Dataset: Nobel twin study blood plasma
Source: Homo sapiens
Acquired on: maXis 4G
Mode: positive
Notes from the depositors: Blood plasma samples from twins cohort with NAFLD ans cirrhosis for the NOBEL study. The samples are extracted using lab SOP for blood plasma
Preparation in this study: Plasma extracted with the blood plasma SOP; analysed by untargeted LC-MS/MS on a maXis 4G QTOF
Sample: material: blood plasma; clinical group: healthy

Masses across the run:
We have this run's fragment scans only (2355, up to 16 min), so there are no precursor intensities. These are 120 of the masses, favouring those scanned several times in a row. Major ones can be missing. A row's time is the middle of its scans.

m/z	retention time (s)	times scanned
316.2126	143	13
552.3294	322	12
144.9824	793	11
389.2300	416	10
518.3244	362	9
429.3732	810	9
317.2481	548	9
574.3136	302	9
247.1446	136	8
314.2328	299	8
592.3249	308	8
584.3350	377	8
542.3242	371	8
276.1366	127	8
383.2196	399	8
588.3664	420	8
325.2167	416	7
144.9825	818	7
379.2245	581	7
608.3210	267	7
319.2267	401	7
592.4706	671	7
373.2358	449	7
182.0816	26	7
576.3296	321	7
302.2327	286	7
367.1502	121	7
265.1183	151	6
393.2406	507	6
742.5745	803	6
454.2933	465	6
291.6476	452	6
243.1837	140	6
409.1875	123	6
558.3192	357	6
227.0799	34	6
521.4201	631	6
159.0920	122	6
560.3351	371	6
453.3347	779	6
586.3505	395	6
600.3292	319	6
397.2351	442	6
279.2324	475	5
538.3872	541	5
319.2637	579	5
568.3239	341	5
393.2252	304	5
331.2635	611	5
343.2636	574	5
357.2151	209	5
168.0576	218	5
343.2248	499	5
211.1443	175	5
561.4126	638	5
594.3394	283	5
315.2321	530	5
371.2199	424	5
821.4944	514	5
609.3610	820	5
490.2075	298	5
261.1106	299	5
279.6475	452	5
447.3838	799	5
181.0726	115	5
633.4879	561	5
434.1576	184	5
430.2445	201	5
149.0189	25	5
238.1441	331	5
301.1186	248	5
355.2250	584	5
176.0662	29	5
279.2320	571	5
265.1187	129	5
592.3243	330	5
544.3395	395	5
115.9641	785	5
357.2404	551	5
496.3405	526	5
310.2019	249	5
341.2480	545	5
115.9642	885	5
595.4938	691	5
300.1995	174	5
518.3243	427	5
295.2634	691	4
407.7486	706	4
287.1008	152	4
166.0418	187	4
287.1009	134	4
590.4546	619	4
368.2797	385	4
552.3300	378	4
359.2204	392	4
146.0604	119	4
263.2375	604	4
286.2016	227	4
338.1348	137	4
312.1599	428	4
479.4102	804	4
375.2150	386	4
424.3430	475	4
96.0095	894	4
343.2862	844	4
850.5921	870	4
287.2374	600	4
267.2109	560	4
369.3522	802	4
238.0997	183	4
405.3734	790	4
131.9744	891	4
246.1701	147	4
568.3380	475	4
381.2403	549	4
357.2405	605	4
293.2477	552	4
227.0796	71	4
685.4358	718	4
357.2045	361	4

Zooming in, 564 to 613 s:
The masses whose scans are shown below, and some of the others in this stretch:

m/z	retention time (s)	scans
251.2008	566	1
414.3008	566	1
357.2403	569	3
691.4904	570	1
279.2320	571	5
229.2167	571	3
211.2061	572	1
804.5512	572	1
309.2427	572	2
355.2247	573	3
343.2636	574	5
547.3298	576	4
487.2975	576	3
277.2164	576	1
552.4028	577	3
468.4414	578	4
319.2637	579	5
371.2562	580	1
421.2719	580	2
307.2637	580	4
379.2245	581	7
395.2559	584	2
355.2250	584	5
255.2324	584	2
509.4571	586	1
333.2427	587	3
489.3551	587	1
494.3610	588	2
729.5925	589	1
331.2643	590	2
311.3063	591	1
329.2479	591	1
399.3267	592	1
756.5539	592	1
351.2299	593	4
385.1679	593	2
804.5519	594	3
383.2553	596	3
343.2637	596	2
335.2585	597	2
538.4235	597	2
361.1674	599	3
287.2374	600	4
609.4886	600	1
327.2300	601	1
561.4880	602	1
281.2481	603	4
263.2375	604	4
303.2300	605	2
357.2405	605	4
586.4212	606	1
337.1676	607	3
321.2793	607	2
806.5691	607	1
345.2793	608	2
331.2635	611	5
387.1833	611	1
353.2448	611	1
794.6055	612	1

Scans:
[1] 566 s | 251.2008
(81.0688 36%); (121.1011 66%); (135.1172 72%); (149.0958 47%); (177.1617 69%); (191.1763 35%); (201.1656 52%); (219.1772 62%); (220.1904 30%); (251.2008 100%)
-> The ion is C16H27O2+. Some main peaks are unassigned, so the spectrum may be mixed.

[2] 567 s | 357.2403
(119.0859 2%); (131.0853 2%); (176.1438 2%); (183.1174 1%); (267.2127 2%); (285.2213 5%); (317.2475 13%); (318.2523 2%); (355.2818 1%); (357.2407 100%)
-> Ion C21H34NaO3+, likely [M+Na]+ of C21H34O3; structure open. Estimated probability 0.79.
Possible structures for C21H34O3 [M+Na]+ (probability): CC(=O)C1(O)CCC2C3CCC4CC(O)CCC4(C)C3CCC21C (17%) | other (83%)
Peak formulas, by exact mass: m/z 119.0859 C9H11+ | m/z 131.0853 C10H11+ | m/z 183.1174 C14H15+ | m/z 285.2213 C20H29O+ | m/z 317.2475 C21H33O2+ (HNaO lost) | m/z 357.2407 C21H34NaO3+ (precursor)

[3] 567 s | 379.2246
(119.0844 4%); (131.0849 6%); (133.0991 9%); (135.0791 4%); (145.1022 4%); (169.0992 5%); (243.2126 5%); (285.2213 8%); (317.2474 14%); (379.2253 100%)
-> Ion formula probably C23H32NaO3+.

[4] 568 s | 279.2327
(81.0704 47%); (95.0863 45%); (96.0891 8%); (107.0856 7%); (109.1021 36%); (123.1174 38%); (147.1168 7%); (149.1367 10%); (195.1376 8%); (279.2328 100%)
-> Likely the lipid FA 18:3 (C18H30O2, [M+H]+). Estimated probability 0.80.
Peak formulas, by exact mass: m/z 81.0704 C6H9+ | m/z 95.0863 C7H11+ | m/z 107.0856 C8H11+ | m/z 109.1021 C8H13+ | m/z 123.1174 C9H15+ | m/z 147.1168 C11H15+ | m/z 195.1376 C12H19O2+ (C6H12 lost) | m/z 279.2328 C18H31O2+ (precursor)

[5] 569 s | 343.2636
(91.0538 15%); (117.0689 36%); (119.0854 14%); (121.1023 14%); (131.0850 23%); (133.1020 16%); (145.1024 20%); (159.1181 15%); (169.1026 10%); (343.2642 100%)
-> The ion is C23H35O2+. Estimated probability 1.00.
Peak formulas, by exact mass: m/z 91.0538 C7H7+ | m/z 119.0854 C9H11+ | m/z 121.1023 C9H13+ | m/z 131.0850 C10H11+ | m/z 133.1020 C10H13+ | m/z 145.1024 C11H13+ | m/z 343.2642 C23H35O2+ (precursor)

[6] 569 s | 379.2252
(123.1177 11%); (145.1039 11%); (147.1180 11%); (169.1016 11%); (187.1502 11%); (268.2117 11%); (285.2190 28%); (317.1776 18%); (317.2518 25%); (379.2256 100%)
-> By mass alone: 169.1016 C13H13+.

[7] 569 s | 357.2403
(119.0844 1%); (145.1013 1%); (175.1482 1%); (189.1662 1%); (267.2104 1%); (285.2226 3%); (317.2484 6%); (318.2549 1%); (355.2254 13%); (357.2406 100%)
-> Ion formula probably C21H34NaO3+. A better scan would help confirm this.

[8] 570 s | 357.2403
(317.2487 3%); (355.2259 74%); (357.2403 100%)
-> Ion formula probably C21H34NaO3+. A better scan would help confirm this.

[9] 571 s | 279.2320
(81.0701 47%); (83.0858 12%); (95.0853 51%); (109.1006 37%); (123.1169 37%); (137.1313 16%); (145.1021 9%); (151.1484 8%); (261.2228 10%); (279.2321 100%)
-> Likely the lipid FA 18:3 (C18H30O2, [M+H]+). Estimated probability 0.81.
Peak formulas, by exact mass: m/z 81.0701 C6H9+ | m/z 83.0858 C6H11+ | m/z 95.0853 C7H11+ | m/z 109.1006 C8H13+ | m/z 123.1169 C9H15+ | m/z 145.1021 C11H13+ | m/z 151.1484 C11H19+ | m/z 261.2228 C18H29O+ (H2O lost) | m/z 279.2321 C18H31O2+ (precursor)

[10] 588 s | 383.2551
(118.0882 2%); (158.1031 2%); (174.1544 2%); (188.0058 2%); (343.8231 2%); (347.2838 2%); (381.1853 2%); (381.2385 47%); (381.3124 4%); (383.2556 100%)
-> Ion formula probably C23H36NaO3+. A better scan would help confirm this.

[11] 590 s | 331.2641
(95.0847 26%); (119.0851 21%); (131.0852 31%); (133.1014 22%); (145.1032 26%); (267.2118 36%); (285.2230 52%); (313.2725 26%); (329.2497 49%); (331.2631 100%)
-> The ion is C22H35O2+. A better scan would help confirm this.

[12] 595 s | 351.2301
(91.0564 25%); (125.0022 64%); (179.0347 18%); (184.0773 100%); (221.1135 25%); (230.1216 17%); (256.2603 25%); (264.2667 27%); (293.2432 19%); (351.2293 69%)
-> Ion formula probably C20H27N6+. A better scan would help confirm this. Some main peaks are unassigned, so the spectrum may be mixed.

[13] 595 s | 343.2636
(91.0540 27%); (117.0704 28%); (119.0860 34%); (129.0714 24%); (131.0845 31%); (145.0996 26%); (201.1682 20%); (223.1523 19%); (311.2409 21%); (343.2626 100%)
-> The ion is C23H35O2+.

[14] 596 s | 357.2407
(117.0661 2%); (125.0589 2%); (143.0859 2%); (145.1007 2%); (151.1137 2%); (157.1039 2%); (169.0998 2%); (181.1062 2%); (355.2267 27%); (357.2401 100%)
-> Ion formula probably C21H34NaO3+.

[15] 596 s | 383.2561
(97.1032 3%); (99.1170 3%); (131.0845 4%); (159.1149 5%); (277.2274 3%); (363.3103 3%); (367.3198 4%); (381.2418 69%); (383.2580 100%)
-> Ion formula probably C23H36NaO3+.

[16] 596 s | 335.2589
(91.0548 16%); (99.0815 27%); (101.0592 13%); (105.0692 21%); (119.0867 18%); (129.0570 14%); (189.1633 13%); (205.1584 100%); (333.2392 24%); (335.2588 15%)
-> Ion formula probably C21H35O3+. Estimated probability 0.66.
Peak formulas, by exact mass: m/z 91.0548 C7H7+ | m/z 99.0815 C6H11O+ | m/z 101.0592 C5H9O2+ | m/z 105.0692 C8H9+ | m/z 119.0867 C9H11+ | m/z 189.1633 C14H21+ | m/z 205.1584 C14H21O+ | m/z 335.2588 C21H35O3+ (precursor)

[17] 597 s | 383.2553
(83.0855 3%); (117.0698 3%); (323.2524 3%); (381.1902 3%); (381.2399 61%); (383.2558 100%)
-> Tentative formulas, best first: C20H35N2O5+ 0.09. By mass alone: 117.0698 C9H9+.

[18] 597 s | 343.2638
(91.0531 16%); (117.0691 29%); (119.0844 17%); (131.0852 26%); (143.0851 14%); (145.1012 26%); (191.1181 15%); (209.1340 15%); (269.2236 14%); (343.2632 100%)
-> Ion formula probably C23H35O2+.

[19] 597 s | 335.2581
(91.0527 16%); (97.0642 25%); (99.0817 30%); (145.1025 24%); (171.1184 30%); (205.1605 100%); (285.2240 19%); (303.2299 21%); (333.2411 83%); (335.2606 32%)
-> Ion formula probably C21H35O3+.

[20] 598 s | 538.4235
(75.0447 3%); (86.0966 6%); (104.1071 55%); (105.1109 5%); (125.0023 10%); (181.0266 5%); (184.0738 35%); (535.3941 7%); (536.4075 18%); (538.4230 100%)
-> Tentatively the lipid LPC O-20:0 (C28H60NO6P, [M+H]+). Estimated probability 0.66.
Peak formulas, by exact mass: m/z 75.0447 C3H7O2+ | m/z 86.0966 C5H12N+ | m/z 104.1071 C5H14NO+ | m/z 181.0266 C5H10O5P+ | m/z 184.0738 C5H15NO4P+ | m/z 538.4230 C28H61NO6P+ (precursor)

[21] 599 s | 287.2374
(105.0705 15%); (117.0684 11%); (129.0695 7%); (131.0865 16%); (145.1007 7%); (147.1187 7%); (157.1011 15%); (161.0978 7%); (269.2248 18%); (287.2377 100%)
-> The ion is C20H31O+. Estimated probability 1.00.
Peak formulas, by exact mass: m/z 105.0705 C8H9+ | m/z 129.0695 C10H9+ | m/z 131.0865 C10H11+ | m/z 145.1007 C11H13+ | m/z 157.1011 C12H13+ | m/z 287.2377 C20H31O+ (precursor)

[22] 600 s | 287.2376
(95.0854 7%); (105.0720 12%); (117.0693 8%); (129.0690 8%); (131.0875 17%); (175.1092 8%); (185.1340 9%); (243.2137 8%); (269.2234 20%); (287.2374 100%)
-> The ion is C20H31O+.

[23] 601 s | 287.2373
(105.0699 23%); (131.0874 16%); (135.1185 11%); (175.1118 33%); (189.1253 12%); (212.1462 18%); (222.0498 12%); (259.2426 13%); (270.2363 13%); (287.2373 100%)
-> The ion is C20H31O+.

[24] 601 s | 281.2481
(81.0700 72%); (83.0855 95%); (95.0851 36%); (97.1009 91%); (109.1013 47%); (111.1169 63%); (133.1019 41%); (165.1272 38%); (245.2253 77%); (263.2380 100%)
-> Ion C18H33O2+, likely [M+H]+ of C18H32O2; structure open. Estimated probability 0.83.
Peak formulas, by exact mass: m/z 81.0700 C6H9+ | m/z 83.0855 C6H11+ | m/z 95.0851 C7H11+ | m/z 97.1009 C7H13+ | m/z 109.1013 C8H13+ | m/z 111.1169 C8H15+ | m/z 133.1019 C10H13+ | m/z 165.1272 C11H17O+ | m/z 263.2380 C18H31O+ (H2O lost)

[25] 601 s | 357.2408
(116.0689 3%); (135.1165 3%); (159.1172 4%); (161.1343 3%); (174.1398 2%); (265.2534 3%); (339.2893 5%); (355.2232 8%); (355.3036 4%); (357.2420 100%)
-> Ion formula probably C21H34NaO3+.

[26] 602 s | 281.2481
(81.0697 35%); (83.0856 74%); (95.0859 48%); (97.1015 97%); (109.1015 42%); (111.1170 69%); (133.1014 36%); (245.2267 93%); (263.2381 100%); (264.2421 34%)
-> Ion C18H33O2+, likely [M+H]+ of C18H32O2; structure open. Estimated probability 0.84.
Peak formulas, by exact mass: m/z 81.0697 C6H9+ | m/z 83.0856 C6H11+ | m/z 95.0859 C7H11+ | m/z 97.1015 C7H13+ | m/z 109.1015 C8H13+ | m/z 111.1170 C8H15+ | m/z 133.1014 C10H13+ | m/z 245.2267 C18H29+ (2 H2O lost) | m/z 263.2381 C18H31O+ (H2O lost)

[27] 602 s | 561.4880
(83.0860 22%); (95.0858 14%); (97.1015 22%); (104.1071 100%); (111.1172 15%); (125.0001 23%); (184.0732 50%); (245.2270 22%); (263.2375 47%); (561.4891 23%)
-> Elutes with scan 24, and the two masses fit one molecule, C18H32O2, as [M+H]+ there and [2M+H]+ here. Going by this scan only: By mass alone: 111.1172 C8H15+, 104.1071 C5H14NO+, 97.1015 C7H13+, 95.0858 C7H11+, 83.0860 C6H11+.

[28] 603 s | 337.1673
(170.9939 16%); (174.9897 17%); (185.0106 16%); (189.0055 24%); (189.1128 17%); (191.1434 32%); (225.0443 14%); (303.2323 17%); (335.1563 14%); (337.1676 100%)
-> Reads as metal adduct ion. A better scan would help confirm this. Estimated probability 0.86.

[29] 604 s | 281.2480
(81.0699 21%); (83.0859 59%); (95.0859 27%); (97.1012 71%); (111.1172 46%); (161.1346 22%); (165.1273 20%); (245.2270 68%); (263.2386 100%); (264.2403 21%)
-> Ion C18H33O2+, likely [M+H]+ of C18H32O2; structure open. Estimated probability 0.84.
Peak formulas, by exact mass: m/z 81.0699 C6H9+ | m/z 83.0859 C6H11+ | m/z 95.0859 C7H11+ | m/z 97.1012 C7H13+ | m/z 111.1172 C8H15+ | m/z 165.1273 C11H17O+ | m/z 245.2270 C18H29+ (2 H2O lost)

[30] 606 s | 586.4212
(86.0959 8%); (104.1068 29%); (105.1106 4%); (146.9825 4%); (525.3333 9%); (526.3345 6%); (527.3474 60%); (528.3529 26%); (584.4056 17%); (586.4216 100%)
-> Likely the lipid LPC O-22:1 (C30H62NO6P, [M+Na]+). Estimated probability 0.75.
Peak formulas, by exact mass: m/z 86.0959 C5H12N+ | m/z 104.1068 C5H14NO+ | m/z 146.9825 C2H5NaO4P+ | m/z 527.3474 C27H53NaO6P+ (C3H9N lost) | m/z 586.4216 C30H62NNaO6P+ (precursor)

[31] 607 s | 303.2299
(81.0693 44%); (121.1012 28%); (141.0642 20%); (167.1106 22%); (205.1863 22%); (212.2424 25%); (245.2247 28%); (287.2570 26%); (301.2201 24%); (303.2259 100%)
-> Elutes with scan 24, and the two masses fit one molecule, C18H32O2, as [M+H]+ there and [M+Na]+ here. Without that clue: By mass alone: 121.1012 C9H13+.

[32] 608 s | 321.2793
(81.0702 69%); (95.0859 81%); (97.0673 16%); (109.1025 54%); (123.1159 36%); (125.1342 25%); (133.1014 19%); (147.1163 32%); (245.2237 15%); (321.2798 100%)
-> The ion is C21H37O2+.

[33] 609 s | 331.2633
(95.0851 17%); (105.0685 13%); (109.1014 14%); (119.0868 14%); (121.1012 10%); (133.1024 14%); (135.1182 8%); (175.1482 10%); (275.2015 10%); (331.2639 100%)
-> The ion is C22H35O2+.

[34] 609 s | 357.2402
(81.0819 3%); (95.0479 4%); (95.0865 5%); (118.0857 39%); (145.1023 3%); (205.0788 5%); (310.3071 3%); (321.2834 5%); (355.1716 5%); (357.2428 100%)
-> Ion formula probably C21H34NaO3+. A better scan would help confirm this.

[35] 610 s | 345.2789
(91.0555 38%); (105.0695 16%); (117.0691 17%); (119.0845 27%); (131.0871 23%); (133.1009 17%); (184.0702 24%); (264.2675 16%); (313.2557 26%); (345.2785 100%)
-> By mass alone: 133.1009 C10H13+, 105.0695 C8H9+.

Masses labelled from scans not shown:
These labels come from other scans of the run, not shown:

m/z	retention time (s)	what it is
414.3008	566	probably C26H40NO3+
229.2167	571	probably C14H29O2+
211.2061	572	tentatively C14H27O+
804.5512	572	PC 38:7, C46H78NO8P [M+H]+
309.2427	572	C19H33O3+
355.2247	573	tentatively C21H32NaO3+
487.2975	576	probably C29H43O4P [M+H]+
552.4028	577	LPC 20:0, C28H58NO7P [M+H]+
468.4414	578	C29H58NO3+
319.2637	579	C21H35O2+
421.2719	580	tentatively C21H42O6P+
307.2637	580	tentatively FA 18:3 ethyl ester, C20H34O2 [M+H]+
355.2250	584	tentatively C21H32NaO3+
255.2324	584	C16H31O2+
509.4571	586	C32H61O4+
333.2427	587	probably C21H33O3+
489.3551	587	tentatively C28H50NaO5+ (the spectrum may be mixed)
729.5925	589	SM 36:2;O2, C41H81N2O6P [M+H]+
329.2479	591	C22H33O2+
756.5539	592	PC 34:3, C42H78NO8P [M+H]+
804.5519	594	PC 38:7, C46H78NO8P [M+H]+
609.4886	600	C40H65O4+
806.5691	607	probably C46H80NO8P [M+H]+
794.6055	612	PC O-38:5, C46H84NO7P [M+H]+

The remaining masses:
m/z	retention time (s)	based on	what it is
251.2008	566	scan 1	probably C16H27O2+ (the spectrum may be mixed)
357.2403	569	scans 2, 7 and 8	probably C21H34O3 [M+Na]+
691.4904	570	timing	probably [2M+Na]+ of the molecule that gives 357.2403 (C21H34O3)
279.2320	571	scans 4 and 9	likely FA 18:3, C18H30O2 [M+H]+
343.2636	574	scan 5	C23H35O2+
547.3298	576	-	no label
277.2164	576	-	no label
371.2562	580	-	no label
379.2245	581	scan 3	tentatively C23H32NaO3+
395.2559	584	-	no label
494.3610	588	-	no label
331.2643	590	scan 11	probably C22H35O2+
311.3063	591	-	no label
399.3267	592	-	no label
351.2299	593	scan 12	tentatively C20H27N6+ (the spectrum may be mixed)
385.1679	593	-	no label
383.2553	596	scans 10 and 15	tentatively C23H36NaO3+
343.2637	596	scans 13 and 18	probably C23H35O2+
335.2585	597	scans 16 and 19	tentatively C21H35O3+
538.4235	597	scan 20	tentatively LPC O-20:0, C28H60NO6P [M+H]+
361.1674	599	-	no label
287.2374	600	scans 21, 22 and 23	C20H31O+
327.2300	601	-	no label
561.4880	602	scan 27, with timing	probably [2M+H]+ of the molecule that gives 281.2481 (C18H32O2)
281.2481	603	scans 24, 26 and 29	probably C18H32O2 [M+H]+
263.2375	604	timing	probably [M+H-H2O]+ of the molecule that gives 281.2481 (C18H32O2)
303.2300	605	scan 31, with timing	probably [M+Na]+ of the molecule that gives 281.2481 (C18H32O2)
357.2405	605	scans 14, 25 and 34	tentatively C21H34NaO3+
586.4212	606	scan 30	likely LPC O-22:1, C30H62NO6P [M+Na]+
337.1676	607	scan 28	probably a metal adduct ion
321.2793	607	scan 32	probably C21H37O2+
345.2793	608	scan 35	no label
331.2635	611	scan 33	probably C22H35O2+
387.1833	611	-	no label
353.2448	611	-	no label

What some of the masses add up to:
- At 569 s, 2 masses probably come from one molecule, C21H34O3: 357.2403 [M+Na]+ and 691.4904 [2M+Na]+.
- At 603 s, 4 masses probably come from one molecule, C18H32O2: 281.2481 [M+H]+, 303.2300 [M+Na]+, 263.2375 [M+H-H2O]+ and 561.4880 [2M+H]+.